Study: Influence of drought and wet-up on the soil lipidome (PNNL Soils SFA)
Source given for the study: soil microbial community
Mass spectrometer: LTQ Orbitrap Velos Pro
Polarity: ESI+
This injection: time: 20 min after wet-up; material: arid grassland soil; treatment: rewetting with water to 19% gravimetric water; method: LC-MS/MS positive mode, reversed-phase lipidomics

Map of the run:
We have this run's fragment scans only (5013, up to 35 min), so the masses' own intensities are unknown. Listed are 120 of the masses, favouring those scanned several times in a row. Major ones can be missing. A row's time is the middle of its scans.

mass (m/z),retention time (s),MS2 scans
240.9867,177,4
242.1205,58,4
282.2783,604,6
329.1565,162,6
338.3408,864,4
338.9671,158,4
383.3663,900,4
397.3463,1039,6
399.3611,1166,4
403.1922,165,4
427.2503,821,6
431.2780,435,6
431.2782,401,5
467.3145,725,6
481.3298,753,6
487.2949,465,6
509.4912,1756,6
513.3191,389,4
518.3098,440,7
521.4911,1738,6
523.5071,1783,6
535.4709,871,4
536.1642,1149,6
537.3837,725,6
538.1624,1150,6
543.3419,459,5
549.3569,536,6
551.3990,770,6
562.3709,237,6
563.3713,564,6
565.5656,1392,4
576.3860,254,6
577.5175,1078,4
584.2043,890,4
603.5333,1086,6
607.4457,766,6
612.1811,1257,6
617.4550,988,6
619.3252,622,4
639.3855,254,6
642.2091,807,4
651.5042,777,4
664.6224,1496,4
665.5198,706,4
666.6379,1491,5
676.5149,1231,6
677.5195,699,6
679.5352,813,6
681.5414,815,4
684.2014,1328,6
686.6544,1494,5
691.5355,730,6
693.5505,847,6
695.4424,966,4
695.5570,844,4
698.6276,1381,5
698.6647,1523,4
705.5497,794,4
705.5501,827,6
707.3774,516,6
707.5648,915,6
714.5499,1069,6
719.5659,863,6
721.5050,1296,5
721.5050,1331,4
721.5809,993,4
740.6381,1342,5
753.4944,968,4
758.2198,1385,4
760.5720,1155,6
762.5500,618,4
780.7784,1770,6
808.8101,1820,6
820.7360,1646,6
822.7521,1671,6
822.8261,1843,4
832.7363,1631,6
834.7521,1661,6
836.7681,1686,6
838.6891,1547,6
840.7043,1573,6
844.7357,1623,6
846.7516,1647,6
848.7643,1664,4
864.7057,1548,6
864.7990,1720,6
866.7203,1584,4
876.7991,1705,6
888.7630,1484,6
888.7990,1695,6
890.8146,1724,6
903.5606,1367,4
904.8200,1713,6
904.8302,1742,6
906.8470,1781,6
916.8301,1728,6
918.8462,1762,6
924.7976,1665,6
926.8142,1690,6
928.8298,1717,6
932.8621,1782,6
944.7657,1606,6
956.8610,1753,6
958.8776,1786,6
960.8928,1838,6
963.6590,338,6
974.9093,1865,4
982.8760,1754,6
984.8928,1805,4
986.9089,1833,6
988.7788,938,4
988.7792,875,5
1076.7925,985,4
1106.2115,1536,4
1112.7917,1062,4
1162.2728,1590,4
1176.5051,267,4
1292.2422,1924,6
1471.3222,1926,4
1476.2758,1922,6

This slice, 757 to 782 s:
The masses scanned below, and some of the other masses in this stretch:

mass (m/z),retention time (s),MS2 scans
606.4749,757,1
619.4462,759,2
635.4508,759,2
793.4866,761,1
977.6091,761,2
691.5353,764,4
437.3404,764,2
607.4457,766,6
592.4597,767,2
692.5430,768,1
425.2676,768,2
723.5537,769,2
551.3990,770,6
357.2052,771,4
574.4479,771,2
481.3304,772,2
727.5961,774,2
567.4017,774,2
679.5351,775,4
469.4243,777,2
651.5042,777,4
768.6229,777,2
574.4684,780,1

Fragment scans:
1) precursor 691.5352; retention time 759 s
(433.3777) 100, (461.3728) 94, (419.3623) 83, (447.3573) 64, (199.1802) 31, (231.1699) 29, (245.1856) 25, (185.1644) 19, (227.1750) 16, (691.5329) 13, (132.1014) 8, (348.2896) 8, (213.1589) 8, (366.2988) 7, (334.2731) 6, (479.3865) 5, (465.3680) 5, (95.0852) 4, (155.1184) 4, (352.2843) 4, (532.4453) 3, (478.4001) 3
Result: Reads as inorganic or metal-containing ion. This scan alone may not settle the call.

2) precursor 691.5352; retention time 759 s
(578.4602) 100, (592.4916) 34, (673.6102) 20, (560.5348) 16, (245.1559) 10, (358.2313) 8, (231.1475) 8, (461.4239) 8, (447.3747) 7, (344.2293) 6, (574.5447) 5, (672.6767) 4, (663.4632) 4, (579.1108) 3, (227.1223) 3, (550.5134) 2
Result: Reads as inorganic or metal-containing ion. This scan alone may not settle the call.

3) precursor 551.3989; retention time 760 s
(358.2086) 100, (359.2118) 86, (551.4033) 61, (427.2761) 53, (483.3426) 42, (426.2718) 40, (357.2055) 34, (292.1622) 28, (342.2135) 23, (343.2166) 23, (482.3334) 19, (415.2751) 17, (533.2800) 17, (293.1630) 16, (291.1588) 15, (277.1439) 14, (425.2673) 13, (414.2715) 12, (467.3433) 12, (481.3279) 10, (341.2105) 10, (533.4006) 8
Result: Best ion formula, uncertain: C36H53O4+. What was isolated is the M+2 isotope of that ion.

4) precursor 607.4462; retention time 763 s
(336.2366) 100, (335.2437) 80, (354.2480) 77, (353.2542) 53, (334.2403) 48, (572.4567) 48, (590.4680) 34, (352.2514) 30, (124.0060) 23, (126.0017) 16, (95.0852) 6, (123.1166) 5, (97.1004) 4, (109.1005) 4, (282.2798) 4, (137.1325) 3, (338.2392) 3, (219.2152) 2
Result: Small ions: 123.1166 C9H15+, 95.0852 C7H11+.

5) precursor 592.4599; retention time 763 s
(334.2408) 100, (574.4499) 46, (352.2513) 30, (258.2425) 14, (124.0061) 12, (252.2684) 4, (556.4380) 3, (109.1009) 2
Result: [M+H]+ of C32H65NO6S; a weak lead is CC(C)CCCCCCCCCCCC(O)C(CS(=O)(=O)O)NC(=O)C(O)CCCCCCCCCCC(C)C or something close to it. Class: Fatty Acyls.
Chance of each structure for C32H65NO6S [M+H]+: CC(C)CCCCCCCCCCCC(O)C(CS(=O)(=O)O)NC(=O)C(O)CCCCCCCCCCC(C)C (40%); CCCCCCCCCCCCCCC(O)C(CS(=O)(=O)O)NC(=O)C(O)CCCCCCCCCCCCC (10%); none of these (50%)
Annotated peaks: m/z 124.0061 C2H6NO3S+; m/z 258.2425 C15H32NO2+; m/z 334.2408 C17H36NO3S+; m/z 352.2513 C17H38NO4S+; m/z 574.4499 C32H64NO5S+

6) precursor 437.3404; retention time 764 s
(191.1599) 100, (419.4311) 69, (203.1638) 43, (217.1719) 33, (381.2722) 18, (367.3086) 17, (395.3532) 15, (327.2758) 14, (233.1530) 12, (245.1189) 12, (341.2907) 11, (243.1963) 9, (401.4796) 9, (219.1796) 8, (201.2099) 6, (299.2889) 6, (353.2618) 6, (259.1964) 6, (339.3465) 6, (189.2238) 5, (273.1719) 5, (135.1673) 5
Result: Ion formula C30H45O2+; adduct and structure open. This scan alone may not settle the call. Much of the strong signal is not assigned to this ion.

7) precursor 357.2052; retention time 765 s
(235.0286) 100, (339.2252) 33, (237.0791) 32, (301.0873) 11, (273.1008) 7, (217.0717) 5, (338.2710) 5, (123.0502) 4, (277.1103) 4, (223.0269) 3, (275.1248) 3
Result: Ion formula C22H29O4+; adduct and structure open. This scan alone may not settle the call. Much of the strong signal is not assigned to this ion.

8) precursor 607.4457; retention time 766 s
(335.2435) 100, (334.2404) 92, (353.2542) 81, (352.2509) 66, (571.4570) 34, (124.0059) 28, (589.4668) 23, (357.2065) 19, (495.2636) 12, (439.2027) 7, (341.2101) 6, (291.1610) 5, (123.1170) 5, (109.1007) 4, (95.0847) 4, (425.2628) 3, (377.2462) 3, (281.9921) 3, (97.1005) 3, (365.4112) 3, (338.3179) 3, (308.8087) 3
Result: Candidate ion formulas, none certain: C38H59N2O4+ 0.22.

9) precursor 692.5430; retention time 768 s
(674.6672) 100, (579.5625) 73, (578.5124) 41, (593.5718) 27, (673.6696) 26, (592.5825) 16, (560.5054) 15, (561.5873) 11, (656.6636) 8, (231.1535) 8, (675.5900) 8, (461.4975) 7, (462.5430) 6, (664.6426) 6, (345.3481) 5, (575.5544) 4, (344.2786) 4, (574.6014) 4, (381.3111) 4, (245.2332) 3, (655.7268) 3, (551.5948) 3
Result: Reads as inorganic or metal-containing ion.

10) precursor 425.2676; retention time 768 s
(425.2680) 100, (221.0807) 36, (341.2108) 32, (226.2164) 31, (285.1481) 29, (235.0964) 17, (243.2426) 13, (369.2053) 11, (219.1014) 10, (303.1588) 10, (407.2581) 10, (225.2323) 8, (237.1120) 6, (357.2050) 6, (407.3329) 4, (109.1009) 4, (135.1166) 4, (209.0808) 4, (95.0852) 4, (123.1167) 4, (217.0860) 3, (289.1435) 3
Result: Best ion formula, uncertain: C27H37O4+.
Annotated peaks: m/z 95.0852 C7H11+; m/z 109.1009 C8H13+; m/z 123.1167 C9H15+; m/z 135.1166 C10H15+; m/z 209.0808 C11H13O4+; m/z 217.0860 C13H13O3+; m/z 219.1014 C13H15O3+; m/z 221.0807 C12H13O4+; m/z 235.0964 C13H15O4+; m/z 237.1120 C13H17O4+; m/z 285.1481 C18H21O3+; m/z 289.1435 C17H21O4+; m/z 303.1588 C18H23O4+; m/z 341.2108 C22H29O3+; m/z 357.2050 C22H29O4+; m/z 369.2053 C23H29O4+; m/z 407.2581 C27H35O3+; m/z 425.2680 C27H37O4+ precursor

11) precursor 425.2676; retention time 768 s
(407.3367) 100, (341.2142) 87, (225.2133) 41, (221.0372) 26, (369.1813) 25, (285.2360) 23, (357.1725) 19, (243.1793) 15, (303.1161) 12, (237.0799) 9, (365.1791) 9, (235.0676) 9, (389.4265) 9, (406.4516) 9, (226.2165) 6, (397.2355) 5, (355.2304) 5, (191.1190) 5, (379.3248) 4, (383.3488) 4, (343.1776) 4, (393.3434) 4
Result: Best ion formula, uncertain: C27H37O4+. This scan alone may not settle the call. Much of the strong signal is not assigned to this ion.

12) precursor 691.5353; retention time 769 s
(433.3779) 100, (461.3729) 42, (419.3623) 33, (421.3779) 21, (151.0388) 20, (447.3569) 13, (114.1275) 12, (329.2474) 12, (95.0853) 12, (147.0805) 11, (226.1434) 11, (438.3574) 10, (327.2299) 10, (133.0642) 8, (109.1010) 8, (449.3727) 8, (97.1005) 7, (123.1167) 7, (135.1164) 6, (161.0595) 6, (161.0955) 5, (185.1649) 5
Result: Small ions: 135.1164 C10H15+, 123.1167 C9H15+, 114.1275 C7H16N+, 109.1010 C8H13+, 97.1005 C7H13+, 95.0853 C7H11+. Candidate ion formulas, none certain: C39H71N4O6+ 0.25; C37H76N2O7P+ 0.17.

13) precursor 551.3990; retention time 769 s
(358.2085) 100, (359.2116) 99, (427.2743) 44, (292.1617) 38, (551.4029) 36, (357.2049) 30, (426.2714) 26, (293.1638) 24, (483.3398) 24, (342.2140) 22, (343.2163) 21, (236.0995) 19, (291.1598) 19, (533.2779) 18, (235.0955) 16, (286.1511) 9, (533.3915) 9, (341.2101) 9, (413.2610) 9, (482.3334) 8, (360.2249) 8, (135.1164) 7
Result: Best ion formula, uncertain: C36H53O4+. What was isolated is the M+2 isotope of that ion.

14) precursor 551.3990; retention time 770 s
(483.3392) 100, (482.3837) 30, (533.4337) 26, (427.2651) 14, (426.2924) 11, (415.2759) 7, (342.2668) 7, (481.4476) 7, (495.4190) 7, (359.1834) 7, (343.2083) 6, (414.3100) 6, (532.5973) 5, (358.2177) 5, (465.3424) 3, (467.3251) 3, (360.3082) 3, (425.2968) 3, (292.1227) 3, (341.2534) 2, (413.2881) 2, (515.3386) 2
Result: Best ion formula, uncertain: C36H53O4+. What was isolated is the M+2 isotope of that ion.

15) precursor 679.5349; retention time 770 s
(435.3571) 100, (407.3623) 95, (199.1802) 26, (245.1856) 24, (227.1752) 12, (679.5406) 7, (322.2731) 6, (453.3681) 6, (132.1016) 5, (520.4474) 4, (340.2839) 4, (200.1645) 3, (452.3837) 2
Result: Best ion formula, uncertain: C38H71N4O6+.
Annotated peaks: m/z 132.1016 C6H14NO2+; m/z 199.1802 C11H23N2O+; m/z 227.1752 C12H23N2O2+; m/z 245.1856 C12H25N2O3+; m/z 322.2731 C20H36NO2+; m/z 340.2839 C20H38NO3+; m/z 407.3623 C25H47N2O2+; m/z 435.3571 C26H47N2O3+; m/z 453.3681 C26H49N2O4+; m/z 679.5406 C38H71N4O6+ precursor

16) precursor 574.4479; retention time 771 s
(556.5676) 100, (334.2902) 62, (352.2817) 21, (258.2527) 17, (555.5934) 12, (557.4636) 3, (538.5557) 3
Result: Comes out with scan 5, and together they fit one molecule, C32H65NO6S, as [M+H]+ there and [M+H-H2O]+ here. The ion is then C32H64NO5S+.

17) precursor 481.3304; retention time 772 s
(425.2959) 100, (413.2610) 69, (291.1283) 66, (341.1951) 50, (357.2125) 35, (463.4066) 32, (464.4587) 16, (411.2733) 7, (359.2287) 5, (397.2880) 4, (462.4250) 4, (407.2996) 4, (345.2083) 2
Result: Best ion formula, uncertain: C31H45O4+. This scan alone may not settle the call. Much of the strong signal is not assigned to this ion.

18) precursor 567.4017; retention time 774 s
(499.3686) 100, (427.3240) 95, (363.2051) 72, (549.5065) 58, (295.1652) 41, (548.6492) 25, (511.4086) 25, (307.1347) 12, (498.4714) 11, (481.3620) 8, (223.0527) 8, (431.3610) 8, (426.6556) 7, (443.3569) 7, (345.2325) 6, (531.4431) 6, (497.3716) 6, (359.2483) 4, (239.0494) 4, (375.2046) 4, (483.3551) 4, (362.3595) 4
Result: Ion formula C36H55O5+; adduct and structure open. This scan alone may not settle the call. Much of the strong signal is not assigned to this ion.

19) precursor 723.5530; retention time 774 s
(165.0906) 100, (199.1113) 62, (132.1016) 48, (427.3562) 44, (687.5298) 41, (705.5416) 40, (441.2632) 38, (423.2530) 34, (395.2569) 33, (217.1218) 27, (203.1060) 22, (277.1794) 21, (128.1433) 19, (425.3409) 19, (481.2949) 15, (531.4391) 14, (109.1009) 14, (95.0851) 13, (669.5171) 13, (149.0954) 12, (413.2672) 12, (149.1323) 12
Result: C46H75O6+; most likely C46H74O6 as [M+H]+. No structure assigned.
Annotated peaks: m/z 95.0851 C7H11+; m/z 109.1009 C8H13+; m/z 149.0954 C10H13O+; m/z 149.1323 C11H17+; m/z 165.0906 C10H13O2+; m/z 199.1113 C14H15O+; m/z 203.1060 C13H15O2+; m/z 217.1218 C14H17O2+; m/z 277.1794 C17H25O3+; m/z 395.2569 C26H35O3+; m/z 413.2672 C26H37O4+; m/z 423.2530 C27H35O4+; m/z 425.3409 C29H45O2+; m/z 427.3562 C29H47O2+; m/z 441.2632 C27H37O5+; m/z 481.2949 C30H41O5+; m/z 531.4391 C34H59O4+; m/z 687.5298 C46H71O4+; m/z 705.5416 C46H73O5+

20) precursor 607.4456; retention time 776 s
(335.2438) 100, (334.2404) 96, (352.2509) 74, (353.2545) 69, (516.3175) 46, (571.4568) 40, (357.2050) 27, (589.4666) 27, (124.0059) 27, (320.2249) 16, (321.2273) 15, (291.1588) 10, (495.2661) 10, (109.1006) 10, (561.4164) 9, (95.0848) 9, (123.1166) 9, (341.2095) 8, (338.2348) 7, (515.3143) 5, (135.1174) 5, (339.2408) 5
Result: Small ions: 123.1166 C9H15+, 109.1006 C8H13+, 95.0848 C7H11+. Candidate ion formulas, none certain: C38H59N2O4+ 0.09.

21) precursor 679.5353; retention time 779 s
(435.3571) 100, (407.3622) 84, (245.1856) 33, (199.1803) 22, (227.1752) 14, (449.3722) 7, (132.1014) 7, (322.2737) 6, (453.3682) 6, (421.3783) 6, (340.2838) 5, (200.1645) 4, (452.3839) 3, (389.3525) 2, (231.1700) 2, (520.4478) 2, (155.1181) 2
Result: Best ion formula, uncertain: C38H71N4O6+.
Annotated peaks: m/z 132.1014 C6H14NO2+; m/z 199.1803 C11H23N2O+; m/z 227.1752 C12H23N2O2+; m/z 245.1856 C12H25N2O3+; m/z 322.2737 C20H36NO2+; m/z 340.2838 C20H38NO3+; m/z 407.3622 C25H47N2O2+; m/z 421.3783 C26H49N2O2+; m/z 435.3571 C26H47N2O3+; m/z 449.3722 C27H49N2O3+; m/z 453.3682 C26H49N2O4+

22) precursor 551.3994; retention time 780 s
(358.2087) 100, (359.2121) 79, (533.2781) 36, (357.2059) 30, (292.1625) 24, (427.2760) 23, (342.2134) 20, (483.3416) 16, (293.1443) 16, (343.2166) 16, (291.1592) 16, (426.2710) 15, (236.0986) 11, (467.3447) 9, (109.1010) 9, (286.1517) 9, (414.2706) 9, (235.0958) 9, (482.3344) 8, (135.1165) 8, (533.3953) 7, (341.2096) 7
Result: Best ion formula, uncertain: C36H53O4+. What was isolated is the M+2 isotope of that ion.

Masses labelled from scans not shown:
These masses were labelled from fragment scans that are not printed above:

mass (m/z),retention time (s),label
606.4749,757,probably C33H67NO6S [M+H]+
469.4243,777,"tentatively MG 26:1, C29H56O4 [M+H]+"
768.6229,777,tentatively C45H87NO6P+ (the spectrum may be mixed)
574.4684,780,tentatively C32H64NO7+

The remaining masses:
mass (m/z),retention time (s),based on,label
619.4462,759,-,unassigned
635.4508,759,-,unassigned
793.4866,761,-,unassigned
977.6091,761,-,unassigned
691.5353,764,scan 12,unassigned
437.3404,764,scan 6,probably C30H45O2+ (the spectrum may be mixed)
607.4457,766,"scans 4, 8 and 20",unassigned
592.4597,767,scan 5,"tentatively CC(C)CCCCCCCCCCCC(O)C(CS(=O)(=O)O)NC(=O)C(O)CCCCCCCCCCC(C)C or an isomer, C32H65NO6S [M+H]+"
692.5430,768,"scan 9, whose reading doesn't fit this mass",unassigned
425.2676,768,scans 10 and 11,tentatively C27H37O4+
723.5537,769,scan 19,probably C46H74O6 [M+H]+
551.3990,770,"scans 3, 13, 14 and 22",perhaps an isotope peak of C36H53O4+
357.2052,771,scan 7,probably C22H29O4+ (the spectrum may be mixed)
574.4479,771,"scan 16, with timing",probably [M+H-H2O]+ of the molecule that gives 592.4597 (C32H65NO6S)
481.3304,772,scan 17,tentatively C31H45O4+ (the spectrum may be mixed)
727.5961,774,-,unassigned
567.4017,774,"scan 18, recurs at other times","probably C36H55O5+ (the spectrum may be mixed) (perhaps background, or a peak's tail)"
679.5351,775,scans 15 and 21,tentatively C38H71N4O6+
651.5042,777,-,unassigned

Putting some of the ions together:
- At 767 s, 2 masses probably come from one molecule, tentatively CC(C)CCCCCCCCCCCC(O)C(CS(=O)(=O)O)NC(=O)C(O)CCCCCCCCCCC(C)C or an isomer (C32H65NO6S): 592.4597 [M+H]+ and 574.4479 [M+H-H2O]+.